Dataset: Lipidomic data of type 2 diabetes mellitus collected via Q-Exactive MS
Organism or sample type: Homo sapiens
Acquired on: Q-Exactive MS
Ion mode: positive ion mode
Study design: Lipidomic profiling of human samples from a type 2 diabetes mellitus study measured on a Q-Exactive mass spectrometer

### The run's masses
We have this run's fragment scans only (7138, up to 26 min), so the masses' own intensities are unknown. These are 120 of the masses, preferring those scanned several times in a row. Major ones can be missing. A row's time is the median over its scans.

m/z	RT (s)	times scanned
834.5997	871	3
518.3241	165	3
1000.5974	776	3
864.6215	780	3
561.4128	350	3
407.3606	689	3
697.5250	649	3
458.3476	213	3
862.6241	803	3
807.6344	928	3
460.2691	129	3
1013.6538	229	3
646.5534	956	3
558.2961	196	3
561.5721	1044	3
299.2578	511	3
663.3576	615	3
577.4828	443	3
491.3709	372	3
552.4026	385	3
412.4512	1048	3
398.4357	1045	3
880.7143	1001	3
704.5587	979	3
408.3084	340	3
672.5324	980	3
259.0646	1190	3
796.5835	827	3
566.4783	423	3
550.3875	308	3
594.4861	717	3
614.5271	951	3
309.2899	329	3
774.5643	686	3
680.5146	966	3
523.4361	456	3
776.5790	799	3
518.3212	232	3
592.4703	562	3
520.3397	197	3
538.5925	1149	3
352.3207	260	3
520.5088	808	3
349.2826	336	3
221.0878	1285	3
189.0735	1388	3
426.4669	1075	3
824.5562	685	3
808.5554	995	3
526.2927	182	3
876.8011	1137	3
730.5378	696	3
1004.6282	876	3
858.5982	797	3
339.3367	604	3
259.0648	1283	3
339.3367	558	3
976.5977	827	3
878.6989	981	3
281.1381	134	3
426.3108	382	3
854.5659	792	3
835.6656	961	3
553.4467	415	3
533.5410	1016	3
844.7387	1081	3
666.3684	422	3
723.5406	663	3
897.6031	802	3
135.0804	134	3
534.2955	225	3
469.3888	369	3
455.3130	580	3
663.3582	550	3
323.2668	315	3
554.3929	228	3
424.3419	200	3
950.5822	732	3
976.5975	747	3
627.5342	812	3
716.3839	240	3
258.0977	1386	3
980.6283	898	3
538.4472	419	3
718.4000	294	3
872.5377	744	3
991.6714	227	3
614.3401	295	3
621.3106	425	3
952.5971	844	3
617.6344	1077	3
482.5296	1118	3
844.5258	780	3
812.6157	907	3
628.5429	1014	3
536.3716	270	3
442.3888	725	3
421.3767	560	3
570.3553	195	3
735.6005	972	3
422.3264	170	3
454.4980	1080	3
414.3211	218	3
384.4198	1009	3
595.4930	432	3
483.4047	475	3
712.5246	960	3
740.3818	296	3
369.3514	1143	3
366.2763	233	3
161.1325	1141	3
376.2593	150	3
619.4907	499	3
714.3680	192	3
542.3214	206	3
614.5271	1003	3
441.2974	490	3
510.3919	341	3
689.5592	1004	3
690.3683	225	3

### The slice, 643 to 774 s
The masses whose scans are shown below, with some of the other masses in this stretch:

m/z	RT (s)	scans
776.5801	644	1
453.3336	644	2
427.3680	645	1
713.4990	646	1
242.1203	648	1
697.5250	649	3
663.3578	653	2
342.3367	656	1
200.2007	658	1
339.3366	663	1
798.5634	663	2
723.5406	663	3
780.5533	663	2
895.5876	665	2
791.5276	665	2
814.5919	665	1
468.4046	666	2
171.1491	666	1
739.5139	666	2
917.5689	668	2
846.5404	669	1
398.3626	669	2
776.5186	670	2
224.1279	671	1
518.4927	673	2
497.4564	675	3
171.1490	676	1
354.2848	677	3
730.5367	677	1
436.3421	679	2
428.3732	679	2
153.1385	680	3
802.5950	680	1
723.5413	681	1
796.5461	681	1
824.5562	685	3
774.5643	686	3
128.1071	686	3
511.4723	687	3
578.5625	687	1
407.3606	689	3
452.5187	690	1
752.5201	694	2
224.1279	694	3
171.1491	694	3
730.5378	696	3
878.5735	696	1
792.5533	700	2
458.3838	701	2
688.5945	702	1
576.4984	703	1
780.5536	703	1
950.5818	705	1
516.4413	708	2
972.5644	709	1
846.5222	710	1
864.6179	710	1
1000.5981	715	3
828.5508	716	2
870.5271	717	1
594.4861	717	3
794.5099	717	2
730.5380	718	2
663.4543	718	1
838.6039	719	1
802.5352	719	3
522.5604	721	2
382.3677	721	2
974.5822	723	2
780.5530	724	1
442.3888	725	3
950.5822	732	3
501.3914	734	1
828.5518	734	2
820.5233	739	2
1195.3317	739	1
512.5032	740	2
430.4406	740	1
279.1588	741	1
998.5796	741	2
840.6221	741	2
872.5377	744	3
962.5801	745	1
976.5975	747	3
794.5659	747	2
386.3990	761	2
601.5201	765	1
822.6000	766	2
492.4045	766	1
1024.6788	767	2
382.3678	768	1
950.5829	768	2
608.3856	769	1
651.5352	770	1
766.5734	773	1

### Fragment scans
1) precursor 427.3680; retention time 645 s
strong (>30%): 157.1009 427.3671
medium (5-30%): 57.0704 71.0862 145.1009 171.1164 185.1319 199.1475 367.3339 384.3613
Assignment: Low-mass fragments fit 71.0862 C5H11+, 57.0704 C4H9+.

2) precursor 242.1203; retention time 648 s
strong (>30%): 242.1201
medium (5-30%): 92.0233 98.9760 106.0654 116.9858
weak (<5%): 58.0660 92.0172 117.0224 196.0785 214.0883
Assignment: Losses from the precursor: C2H6O to 196.0785. Low-mass fragments fit 106.0654 C7H8N+.

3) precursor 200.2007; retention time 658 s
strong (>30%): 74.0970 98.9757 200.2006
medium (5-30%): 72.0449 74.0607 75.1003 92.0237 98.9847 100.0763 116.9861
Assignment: Likely formula C12H25NO ([M+H]+, ion C12H26NO+).

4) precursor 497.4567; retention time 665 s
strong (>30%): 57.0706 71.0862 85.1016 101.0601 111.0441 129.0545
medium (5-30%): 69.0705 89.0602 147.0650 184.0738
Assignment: Composition C31H61O4+; not identified further. Estimated probability 0.99. Likely class: Fatty Acyls.
Fragment ions:
147.0650 C6H11O4+
129.0545 C6H9O3+
111.0441 C6H7O2+
101.0601 C5H9O2+
85.1016 C6H13+
71.0862 C5H11+
69.0705 C5H9+
57.0706 C4H9+

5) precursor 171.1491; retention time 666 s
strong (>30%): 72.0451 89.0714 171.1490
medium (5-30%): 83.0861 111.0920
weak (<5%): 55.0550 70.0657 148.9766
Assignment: Likely formula C9H18N2O ([M+H]+, ion C9H19N2O+). Estimated probability 0.92.
Ranked candidates for C9H18N2O [M+H]+:
28% 3-Cyclohexyl-1,1-dimethylurea, CN(C)C(=O)NC1CCCCC1
72% other
Fragment ions:
171.1490 C9H19N2O+ precursor
111.0920 C6H11N2+ (loss of C3H8O)
89.0714 C3H9N2O+ (loss of C6H10)
83.0861 C6H11+ (loss of C3H8N2O)
72.0451 C3H6NO+ (loss of C6H13N)
70.0657 C4H8N+
55.0550 C4H7+

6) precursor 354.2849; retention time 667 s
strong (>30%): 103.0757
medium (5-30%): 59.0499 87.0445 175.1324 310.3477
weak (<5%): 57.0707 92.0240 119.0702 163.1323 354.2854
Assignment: Likely formula C17H36O6 ([M+NH4]+, ion C17H40NO6+). Estimated probability 0.94. Likely class: Organooxygen compounds.
Ranked candidates for C17H36O6 [M+NH4]+:
42% CCCCOCCOCCOCOCCOCCOCCCC
58% other
Fragment ions:
354.2854 C17H40NO6+ precursor
175.1324 C9H19O3+
119.0702 C5H11O3+
103.0757 C5H11O2+
87.0445 C4H7O2+
59.0499 C3H7O+
57.0707 C4H9+

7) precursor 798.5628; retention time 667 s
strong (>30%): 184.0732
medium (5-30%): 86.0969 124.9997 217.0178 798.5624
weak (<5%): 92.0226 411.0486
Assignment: [M+H]+ of PC 36:4;O, C44H80NO9P. Estimated probability 0.96.
Fragment ions:
798.5624 C44H81NO9P+ precursor
184.0732 C5H15NO4P+
124.9997 C2H6O4P+
86.0969 C5H12N+

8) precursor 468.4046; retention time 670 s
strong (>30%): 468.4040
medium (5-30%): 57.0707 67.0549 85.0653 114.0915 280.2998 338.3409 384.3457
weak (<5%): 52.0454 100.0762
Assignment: Formula only (level 4): C28H53NO4, [M+H]+.
Fragment ions:
468.4040 C28H54NO4+ precursor
280.2998 C19H38N+
114.0915 C6H12NO+
100.0762 C5H10NO+
85.0653 C5H9O+
67.0549 C5H7+
57.0707 C4H9+

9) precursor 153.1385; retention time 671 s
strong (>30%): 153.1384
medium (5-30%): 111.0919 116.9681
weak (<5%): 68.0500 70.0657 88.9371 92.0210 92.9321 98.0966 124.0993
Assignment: Composition C9H17N2+; not identified further. Estimated probability 0.99.
Fragment ions:
153.1384 C9H17N2+ precursor
111.0919 C6H11N2+ (loss of C3H6)
98.0966 C6H12N+ (loss of C3H5N)
70.0657 C4H8N+ (loss of C5H9N)
68.0500 C4H6N+ (loss of C5H11N)

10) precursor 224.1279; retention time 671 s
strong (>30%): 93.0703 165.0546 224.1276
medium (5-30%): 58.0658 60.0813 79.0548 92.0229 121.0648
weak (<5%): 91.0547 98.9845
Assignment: Composition C12H18NO3+; not identified further. Estimated probability 1.00.
Ranked candidates for C12H18NO3 [M]+:
10% tyrosine betaine, C[N+](C)(C)C(Cc1ccc(O)cc1)C(=O)O
5% C[N+](C)(C)CC(OC(=O)O)c1ccccc1 (in silico)
85% other
Fragment ions:
224.1276 C12H18NO3+ precursor
165.0546 C9H9O3+ (loss of C3H9N)
121.0648 C8H9O+
93.0703 C7H9+
91.0547 C7H7+
79.0548 C6H7+
60.0813 C3H10N+
58.0658 C3H8N+

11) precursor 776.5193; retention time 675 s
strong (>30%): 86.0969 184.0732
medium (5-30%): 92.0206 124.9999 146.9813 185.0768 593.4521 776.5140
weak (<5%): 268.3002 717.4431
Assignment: Composition C42H76NNaO8P+; not identified further. Estimated probability 0.99. Likely class: Glycerophospholipids.
Fragment ions:
776.5140 C42H76NNaO8P+ precursor
268.3002 C18H38N+
146.9813 C2H5NaO4P+
86.0969 C5H12N+

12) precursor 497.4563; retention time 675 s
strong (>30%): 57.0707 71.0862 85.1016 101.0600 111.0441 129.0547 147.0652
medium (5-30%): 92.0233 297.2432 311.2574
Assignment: Composition C31H61O4+; not identified further. Estimated probability 0.99. Likely class: Fatty Acyls.
Fragment ions:
297.2432 C18H33O3+
147.0652 C6H11O4+
129.0547 C6H9O3+
111.0441 C6H7O2+
101.0600 C5H9O2+
85.1016 C6H13+
71.0862 C5H11+
57.0707 C4H9+

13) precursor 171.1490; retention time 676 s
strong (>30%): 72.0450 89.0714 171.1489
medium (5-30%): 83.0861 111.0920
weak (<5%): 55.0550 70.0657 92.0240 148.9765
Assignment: Likely formula C9H18N2O ([M+H]+, ion C9H19N2O+). Estimated probability 0.92.
Ranked candidates for C9H18N2O [M+H]+:
28% 3-Cyclohexyl-1,1-dimethylurea, CN(C)C(=O)NC1CCCCC1
72% other
Fragment ions:
171.1489 C9H19N2O+ precursor
111.0920 C6H11N2+ (loss of C3H8O)
89.0714 C3H9N2O+ (loss of C6H10)
83.0861 C6H11+ (loss of C3H8N2O)
72.0450 C3H6NO+ (loss of C6H13N)
70.0657 C4H8N+
55.0550 C4H7+

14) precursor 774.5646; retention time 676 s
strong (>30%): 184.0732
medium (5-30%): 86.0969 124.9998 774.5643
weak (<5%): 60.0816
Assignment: Composition C42H81NO9P+; not identified further. Estimated probability 0.95. Likely class: Glycerophospholipids.
Fragment ions:
774.5643 C42H81NO9P+ precursor
184.0732 C5H15NO4P+
124.9998 C2H6O4P+
86.0969 C5H12N+

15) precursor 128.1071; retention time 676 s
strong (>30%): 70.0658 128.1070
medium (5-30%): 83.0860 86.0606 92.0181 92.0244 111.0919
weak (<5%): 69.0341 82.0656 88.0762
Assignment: Composition C7H14NO+; not identified further. Estimated probability 0.99.
Fragment ions:
128.1070 C7H14NO+ precursor
86.0606 C4H8NO+ (loss of C3H6)
83.0860 C6H11+ (loss of CH3NO)
82.0656 C5H8N+ (loss of C2H6O)
70.0658 C4H8N+ (loss of C3H6O)

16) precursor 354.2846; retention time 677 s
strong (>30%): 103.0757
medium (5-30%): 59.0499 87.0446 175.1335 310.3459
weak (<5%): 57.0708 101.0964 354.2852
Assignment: Likely formula C17H36O6 ([M+NH4]+, ion C17H40NO6+). Estimated probability 0.95. Likely class: Organooxygen compounds.
Ranked candidates for C17H36O6 [M+NH4]+:
42% CCCCOCCOCCOCOCCOCCOCCCC
58% other
Fragment ions:
354.2852 C17H40NO6+ precursor
175.1335 C9H19O3+
103.0757 C5H11O2+
87.0446 C4H7O2+
59.0499 C3H7O+
57.0708 C4H9+

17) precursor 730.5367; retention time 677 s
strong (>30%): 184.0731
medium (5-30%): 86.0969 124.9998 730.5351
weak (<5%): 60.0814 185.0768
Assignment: phosphatidylcholine; PC 32:2; C40H76NO8P; [M+H]+.
Fragment ions:
730.5351 C40H77NO8P+ precursor
184.0731 C5H15NO4P+
124.9998 C2H6O4P+
86.0969 C5H12N+

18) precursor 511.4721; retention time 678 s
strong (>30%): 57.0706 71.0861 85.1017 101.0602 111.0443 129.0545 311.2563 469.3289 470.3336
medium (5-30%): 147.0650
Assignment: Composition C32H63O4+; not identified further. Estimated probability 0.99. Likely class: Fatty Acyls.
Fragment ions:
147.0650 C6H11O4+
129.0545 C6H9O3+
111.0443 C6H7O2+
101.0602 C5H9O2+
85.1017 C6H13+
71.0861 C5H11+
57.0706 C4H9+

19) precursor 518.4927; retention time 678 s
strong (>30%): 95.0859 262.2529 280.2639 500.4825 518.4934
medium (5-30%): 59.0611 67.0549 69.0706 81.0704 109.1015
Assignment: Composition C34H64NO2+; not identified further. Estimated probability 0.93.
Fragment ions:
518.4934 C34H64NO2+ precursor
500.4825 C34H62NO+ (loss of H2O)
280.2639 C18H34NO+
262.2529 C18H32N+
109.1015 C8H13+
95.0859 C7H11+
81.0704 C6H9+
69.0706 C5H9+
67.0549 C5H7+

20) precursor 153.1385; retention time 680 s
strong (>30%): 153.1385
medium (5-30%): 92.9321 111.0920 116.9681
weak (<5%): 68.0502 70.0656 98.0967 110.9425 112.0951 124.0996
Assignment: Composition C9H17N2+; not identified further. Estimated probability 0.99.
Fragment ions:
153.1385 C9H17N2+ precursor
111.0920 C6H11N2+ (loss of C3H6)
98.0967 C6H12N+ (loss of C3H5N)
70.0656 C4H8N+ (loss of C5H9N)
68.0502 C4H6N+ (loss of C5H11N)

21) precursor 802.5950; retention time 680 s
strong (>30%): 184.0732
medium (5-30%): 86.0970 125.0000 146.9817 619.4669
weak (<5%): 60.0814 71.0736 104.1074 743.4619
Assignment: [M+H]+ of PC 36:2;O, C44H84NO9P. Estimated probability 0.91.
Fragment ions:
184.0732 C5H15NO4P+
125.0000 C2H6O4P+
86.0970 C5H12N+

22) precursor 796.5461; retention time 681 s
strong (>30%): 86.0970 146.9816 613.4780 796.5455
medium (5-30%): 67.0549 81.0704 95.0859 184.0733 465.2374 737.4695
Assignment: Likely the lipid PC 34:2;O (C42H80NO9P, [M+Na]+). Estimated probability 0.82.
Fragment ions:
796.5455 C42H80NNaO9P+ precursor
613.4780 C39H66O3P+
146.9816 C2H5NaO4P+
95.0859 C7H11+
86.0970 C5H12N+
81.0704 C6H9+
67.0549 C5H7+

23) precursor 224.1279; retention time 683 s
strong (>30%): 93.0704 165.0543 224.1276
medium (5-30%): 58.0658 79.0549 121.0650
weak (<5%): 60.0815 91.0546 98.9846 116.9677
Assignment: Composition C12H18NO3+; not identified further. Estimated probability 1.00.
Ranked candidates for C12H18NO3 [M]+:
10% tyrosine betaine, C[N+](C)(C)C(Cc1ccc(O)cc1)C(=O)O
5% C[N+](C)(C)CC(OC(=O)O)c1ccccc1 (in silico)
85% other
Fragment ions:
224.1276 C12H18NO3+ precursor
165.0543 C9H9O3+ (loss of C3H9N)
121.0650 C8H9O+
93.0704 C7H9+
91.0546 C7H7+
79.0549 C6H7+
60.0815 C3H10N+
58.0658 C3H8N+

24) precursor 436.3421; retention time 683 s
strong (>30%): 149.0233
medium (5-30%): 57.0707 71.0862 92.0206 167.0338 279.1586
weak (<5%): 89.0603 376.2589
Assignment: Likely formula C26H42O4 ([M+NH4]+, ion C26H46NO4+). Estimated probability 0.90. Likely class: Benzene and substituted derivatives.
Ranked candidates for C26H42O4 [M+NH4]+:
11% Dinonyl phthalate, CCCCCCCCCOC(=O)c1ccccc1C(=O)OCCCCCCCCC
5% Octyl decyl phthalate, CCCCCCCCCCOC(=O)c1ccccc1C(=O)OCCCCCCCC
4% 1-O-heptyl 2-O-undecyl benzene-1,2-dicarboxylate, CCCCCCCCCCCOC(=O)c1ccccc1C(=O)OCCCCCCC
3% bis(2-ethylheptyl) benzene-1,2-dicarboxylate, CCCCCC(CC)COC(=O)c1ccccc1C(=O)OCC(CC)CCCCC
77% other
Fragment ions:
167.0338 C8H7O4+
149.0233 C8H5O3+
71.0862 C5H11+
57.0707 C4H9+

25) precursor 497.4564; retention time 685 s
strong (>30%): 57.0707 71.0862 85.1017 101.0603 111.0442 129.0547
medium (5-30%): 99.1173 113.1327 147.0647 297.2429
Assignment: Composition C31H61O4+; not identified further. Estimated probability 0.99. Likely class: Fatty Acyls.
Fragment ions:
297.2429 C18H33O3+
147.0647 C6H11O4+
129.0547 C6H9O3+
113.1327 C8H17+
111.0442 C6H7O2+
101.0603 C5H9O2+
99.1173 C7H15+
85.1017 C6H13+
71.0862 C5H11+
57.0707 C4H9+

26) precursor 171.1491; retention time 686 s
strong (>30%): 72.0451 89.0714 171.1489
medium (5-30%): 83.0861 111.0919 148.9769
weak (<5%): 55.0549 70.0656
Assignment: Likely formula C9H18N2O ([M+H]+, ion C9H19N2O+). Estimated probability 0.92.
Ranked candidates for C9H18N2O [M+H]+:
28% 3-Cyclohexyl-1,1-dimethylurea, CN(C)C(=O)NC1CCCCC1
72% other
Fragment ions:
171.1489 C9H19N2O+ precursor
111.0919 C6H11N2+ (loss of C3H8O)
89.0714 C3H9N2O+ (loss of C6H10)
83.0861 C6H11+ (loss of C3H8N2O)
72.0451 C3H6NO+ (loss of C6H13N)
55.0549 C4H7+

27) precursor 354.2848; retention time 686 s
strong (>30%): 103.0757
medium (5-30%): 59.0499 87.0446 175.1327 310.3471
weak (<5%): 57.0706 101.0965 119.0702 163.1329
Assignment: Likely formula C17H36O6 ([M+NH4]+, ion C17H40NO6+). Estimated probability 0.95. Likely class: Organooxygen compounds.
Ranked candidates for C17H36O6 [M+NH4]+:
42% CCCCOCCOCCOCOCCOCCOCCCC
58% other
Fragment ions:
175.1327 C9H19O3+
103.0757 C5H11O2+
87.0446 C4H7O2+
59.0499 C3H7O+

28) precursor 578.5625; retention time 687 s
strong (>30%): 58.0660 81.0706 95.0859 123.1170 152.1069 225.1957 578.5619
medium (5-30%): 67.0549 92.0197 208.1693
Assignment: Low-mass fragments fit 152.1069 C9H14NO+, 123.1170 C9H15+, 95.0859 C7H11+, 81.0706 C6H9+, 67.0549 C5H7+.

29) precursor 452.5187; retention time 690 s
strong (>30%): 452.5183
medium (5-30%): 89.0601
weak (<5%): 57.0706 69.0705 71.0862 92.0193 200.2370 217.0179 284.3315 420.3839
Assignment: Low-mass fragments fit 89.0601 C4H9O2+, 71.0862 C5H11+, 69.0705 C5H9+, 57.0706 C4H9+.

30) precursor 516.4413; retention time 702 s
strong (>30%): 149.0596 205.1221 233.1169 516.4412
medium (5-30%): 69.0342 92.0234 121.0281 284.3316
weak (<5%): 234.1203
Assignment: Ion formula probably C33H58NO3+. Estimated probability 0.60.
Fragment ions:
516.4412 C33H58NO3+ precursor
284.3316 C19H42N+
205.1221 C13H17O2+
149.0596 C9H9O2+
121.0281 C7H5O2+
69.0342 C4H5O+

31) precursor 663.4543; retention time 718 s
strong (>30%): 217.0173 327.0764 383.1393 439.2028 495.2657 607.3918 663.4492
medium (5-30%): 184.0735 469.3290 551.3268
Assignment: Composition C42H64O4P+; not identified further. This scan alone may not settle the call.

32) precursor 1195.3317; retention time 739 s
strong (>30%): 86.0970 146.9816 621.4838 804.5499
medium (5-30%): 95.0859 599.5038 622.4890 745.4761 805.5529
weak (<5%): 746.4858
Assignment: Low-mass fragments fit 95.0859 C7H11+, 86.0970 C5H12N+.

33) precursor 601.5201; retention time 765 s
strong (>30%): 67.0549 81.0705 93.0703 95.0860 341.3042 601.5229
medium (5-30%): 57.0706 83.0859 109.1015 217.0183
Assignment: Likely formula C39H70O5 ([M+H-H2O]+, ion C39H69O4+). Estimated probability 0.88. Likely class: Glycerolipids.
Fragment ions:
601.5229 C39H69O4+ precursor
109.1015 C8H13+
95.0860 C7H11+
93.0703 C7H9+
83.0859 C6H11+
81.0705 C6H9+
67.0549 C5H7+
57.0706 C4H9+

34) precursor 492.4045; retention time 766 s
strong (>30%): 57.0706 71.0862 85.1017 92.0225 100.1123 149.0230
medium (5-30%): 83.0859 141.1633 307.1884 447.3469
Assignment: Ion formula probably C30H54NO4+. Estimated probability 0.82. Likely class: Benzene and substituted derivatives.
Fragment ions:
447.3469 C28H47O4+ (loss of C2H7N)
149.0230 C8H5O3+
141.1633 C10H21+
85.1017 C6H13+
83.0859 C6H11+
71.0862 C5H11+
57.0706 C4H9+

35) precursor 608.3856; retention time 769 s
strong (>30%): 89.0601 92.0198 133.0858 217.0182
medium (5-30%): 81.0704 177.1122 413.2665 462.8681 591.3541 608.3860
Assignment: [M+NH4]+ of C26H54O14; best candidate, uncertain: HO-PEG13-OH, OCCOCCOCCOCCOCCOCCOCCOCCOCCOCCOCCOCCOCCO. Estimated probability 0.67. Likely class: Organooxygen compounds. This scan alone may not settle the call.
Ranked candidates for C26H54O14 [M+NH4]+:
67% HO-PEG13-OH, OCCOCCOCCOCCOCCOCCOCCOCCOCCOCCOCCOCCOCCO
33% other
Fragment ions:
608.3860 C26H58NO14+ precursor
177.1122 C8H17O4+
133.0858 C6H13O3+
89.0601 C4H9O2+
81.0704 C6H9+

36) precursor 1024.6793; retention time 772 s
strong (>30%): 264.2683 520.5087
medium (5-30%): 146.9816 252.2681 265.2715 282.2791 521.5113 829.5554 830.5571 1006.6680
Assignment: Composition C52H98NO18+; not identified further.

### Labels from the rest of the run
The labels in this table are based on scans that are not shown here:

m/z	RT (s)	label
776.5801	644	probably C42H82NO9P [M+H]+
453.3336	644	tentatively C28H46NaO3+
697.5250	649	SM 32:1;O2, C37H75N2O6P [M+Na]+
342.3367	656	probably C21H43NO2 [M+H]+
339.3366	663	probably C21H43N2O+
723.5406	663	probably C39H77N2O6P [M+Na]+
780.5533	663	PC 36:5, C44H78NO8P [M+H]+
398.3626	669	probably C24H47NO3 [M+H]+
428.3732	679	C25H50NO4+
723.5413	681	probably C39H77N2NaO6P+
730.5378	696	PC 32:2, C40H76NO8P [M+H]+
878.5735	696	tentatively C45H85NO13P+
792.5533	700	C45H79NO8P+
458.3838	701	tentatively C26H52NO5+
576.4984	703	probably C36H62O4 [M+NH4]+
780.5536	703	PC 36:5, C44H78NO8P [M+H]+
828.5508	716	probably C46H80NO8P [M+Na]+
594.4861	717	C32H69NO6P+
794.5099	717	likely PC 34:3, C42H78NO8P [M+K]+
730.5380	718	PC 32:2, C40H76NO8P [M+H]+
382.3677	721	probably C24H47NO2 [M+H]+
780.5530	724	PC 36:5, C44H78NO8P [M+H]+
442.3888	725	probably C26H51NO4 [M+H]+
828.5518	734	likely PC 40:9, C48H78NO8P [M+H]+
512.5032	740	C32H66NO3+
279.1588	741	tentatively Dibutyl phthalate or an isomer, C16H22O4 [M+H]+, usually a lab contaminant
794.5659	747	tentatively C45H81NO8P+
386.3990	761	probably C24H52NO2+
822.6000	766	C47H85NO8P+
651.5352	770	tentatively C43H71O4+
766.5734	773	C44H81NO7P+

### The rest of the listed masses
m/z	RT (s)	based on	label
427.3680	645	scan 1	unlabelled
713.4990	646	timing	probably [M+K]+ of the molecule that gives 697.5250 (SM 32:1;O2)
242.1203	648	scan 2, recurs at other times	unlabelled (perhaps background, or a peak's tail)
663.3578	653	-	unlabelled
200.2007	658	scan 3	probably C12H25NO [M+H]+
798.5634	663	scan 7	PC 36:4;O, C44H80NO9P [M+H]+
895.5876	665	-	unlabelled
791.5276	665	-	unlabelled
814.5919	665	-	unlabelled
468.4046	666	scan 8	probably C28H53NO4 [M+H]+
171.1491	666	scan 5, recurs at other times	probably C9H18N2O [M+H]+ (perhaps background, or a peak's tail)
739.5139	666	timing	probably [M+K]+ of the molecule that gives 723.5406 (C39H77N2O6P)
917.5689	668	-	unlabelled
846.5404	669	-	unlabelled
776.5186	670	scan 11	C42H76NNaO8P+
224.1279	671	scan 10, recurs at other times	C12H18NO3+ (perhaps background, or a peak's tail)
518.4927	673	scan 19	C34H64NO2+
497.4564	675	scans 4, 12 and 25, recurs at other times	C31H61O4+ (perhaps background, or a peak's tail)
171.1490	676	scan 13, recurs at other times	probably C9H18N2O [M+H]+ (perhaps background, or a peak's tail)
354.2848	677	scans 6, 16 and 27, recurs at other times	probably C17H36O6 [M+NH4]+ (perhaps background, or a peak's tail)
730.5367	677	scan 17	PC 32:2, C40H76NO8P [M+H]+
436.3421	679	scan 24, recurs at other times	probably C26H42O4 [M+NH4]+ (perhaps background, or a peak's tail)
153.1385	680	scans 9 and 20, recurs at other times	C9H17N2+ (perhaps background, or a peak's tail)
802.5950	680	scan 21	PC 36:2;O, C44H84NO9P [M+H]+
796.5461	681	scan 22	likely PC 34:2;O, C42H80NO9P [M+Na]+
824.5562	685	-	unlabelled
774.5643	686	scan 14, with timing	probably [M+H]+ of the molecule that gives 796.5461 (likely PC 34:2;O)
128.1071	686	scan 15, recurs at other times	C7H14NO+ (perhaps background, or a peak's tail)
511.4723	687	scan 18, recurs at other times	C32H63O4+ (perhaps background, or a peak's tail)
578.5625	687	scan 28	unlabelled
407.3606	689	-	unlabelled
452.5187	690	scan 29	unlabelled
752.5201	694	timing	probably [M+Na]+ of the molecule that gives 730.5378 (PC 32:2)
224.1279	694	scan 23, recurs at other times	C12H18NO3+ (perhaps background, or a peak's tail)
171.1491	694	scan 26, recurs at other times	probably C9H18N2O [M+H]+ (perhaps background, or a peak's tail)
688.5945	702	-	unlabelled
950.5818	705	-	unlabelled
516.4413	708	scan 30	tentatively C33H58NO3+
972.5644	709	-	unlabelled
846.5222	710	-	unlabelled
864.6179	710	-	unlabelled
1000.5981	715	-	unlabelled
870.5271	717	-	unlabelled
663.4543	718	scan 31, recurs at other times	probably C42H64O4P+ (perhaps background, or a peak's tail)
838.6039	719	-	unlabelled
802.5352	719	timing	probably [M+Na]+ of the molecule that gives 780.5530 (PC 36:5)
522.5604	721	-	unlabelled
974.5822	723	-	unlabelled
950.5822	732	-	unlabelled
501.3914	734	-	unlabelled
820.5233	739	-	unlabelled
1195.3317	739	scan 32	unlabelled
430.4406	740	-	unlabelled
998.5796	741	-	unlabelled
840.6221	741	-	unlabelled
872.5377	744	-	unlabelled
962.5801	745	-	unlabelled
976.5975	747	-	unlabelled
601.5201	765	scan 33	probably C39H70O5 [M+H-H2O]+
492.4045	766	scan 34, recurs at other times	tentatively C30H54NO4+ (perhaps background, or a peak's tail)
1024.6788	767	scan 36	probably C52H98NO18+
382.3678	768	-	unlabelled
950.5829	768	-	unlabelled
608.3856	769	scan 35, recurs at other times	tentatively HO-PEG13-OH, C26H54O14 [M+NH4]+, usually a lab contaminant (perhaps background, or a peak's tail)

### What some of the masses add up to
- At 649 s, 2 masses probably come from one molecule, SM 32:1;O2 (C37H75N2O6P): 697.5250 [M+Na]+ and 713.4990 [M+K]+.
- At 663 s, 2 masses probably come from one molecule, C39H77N2O6P: 723.5406 [M+Na]+ and 739.5139 [M+K]+.
- At 681 s, 2 masses probably come from one molecule, likely PC 34:2;O (C42H80NO9P): 796.5461 [M+Na]+ and 774.5643 [M+H]+.
- At 696 s, 2 masses probably come from one molecule, PC 32:2 (C40H76NO8P): 730.5378 [M+H]+ and 752.5201 [M+Na]+.
- At 724 s, 2 masses probably come from one molecule, PC 36:5 (C44H78NO8P): 780.5530 [M+H]+ and 802.5352 [M+Na]+.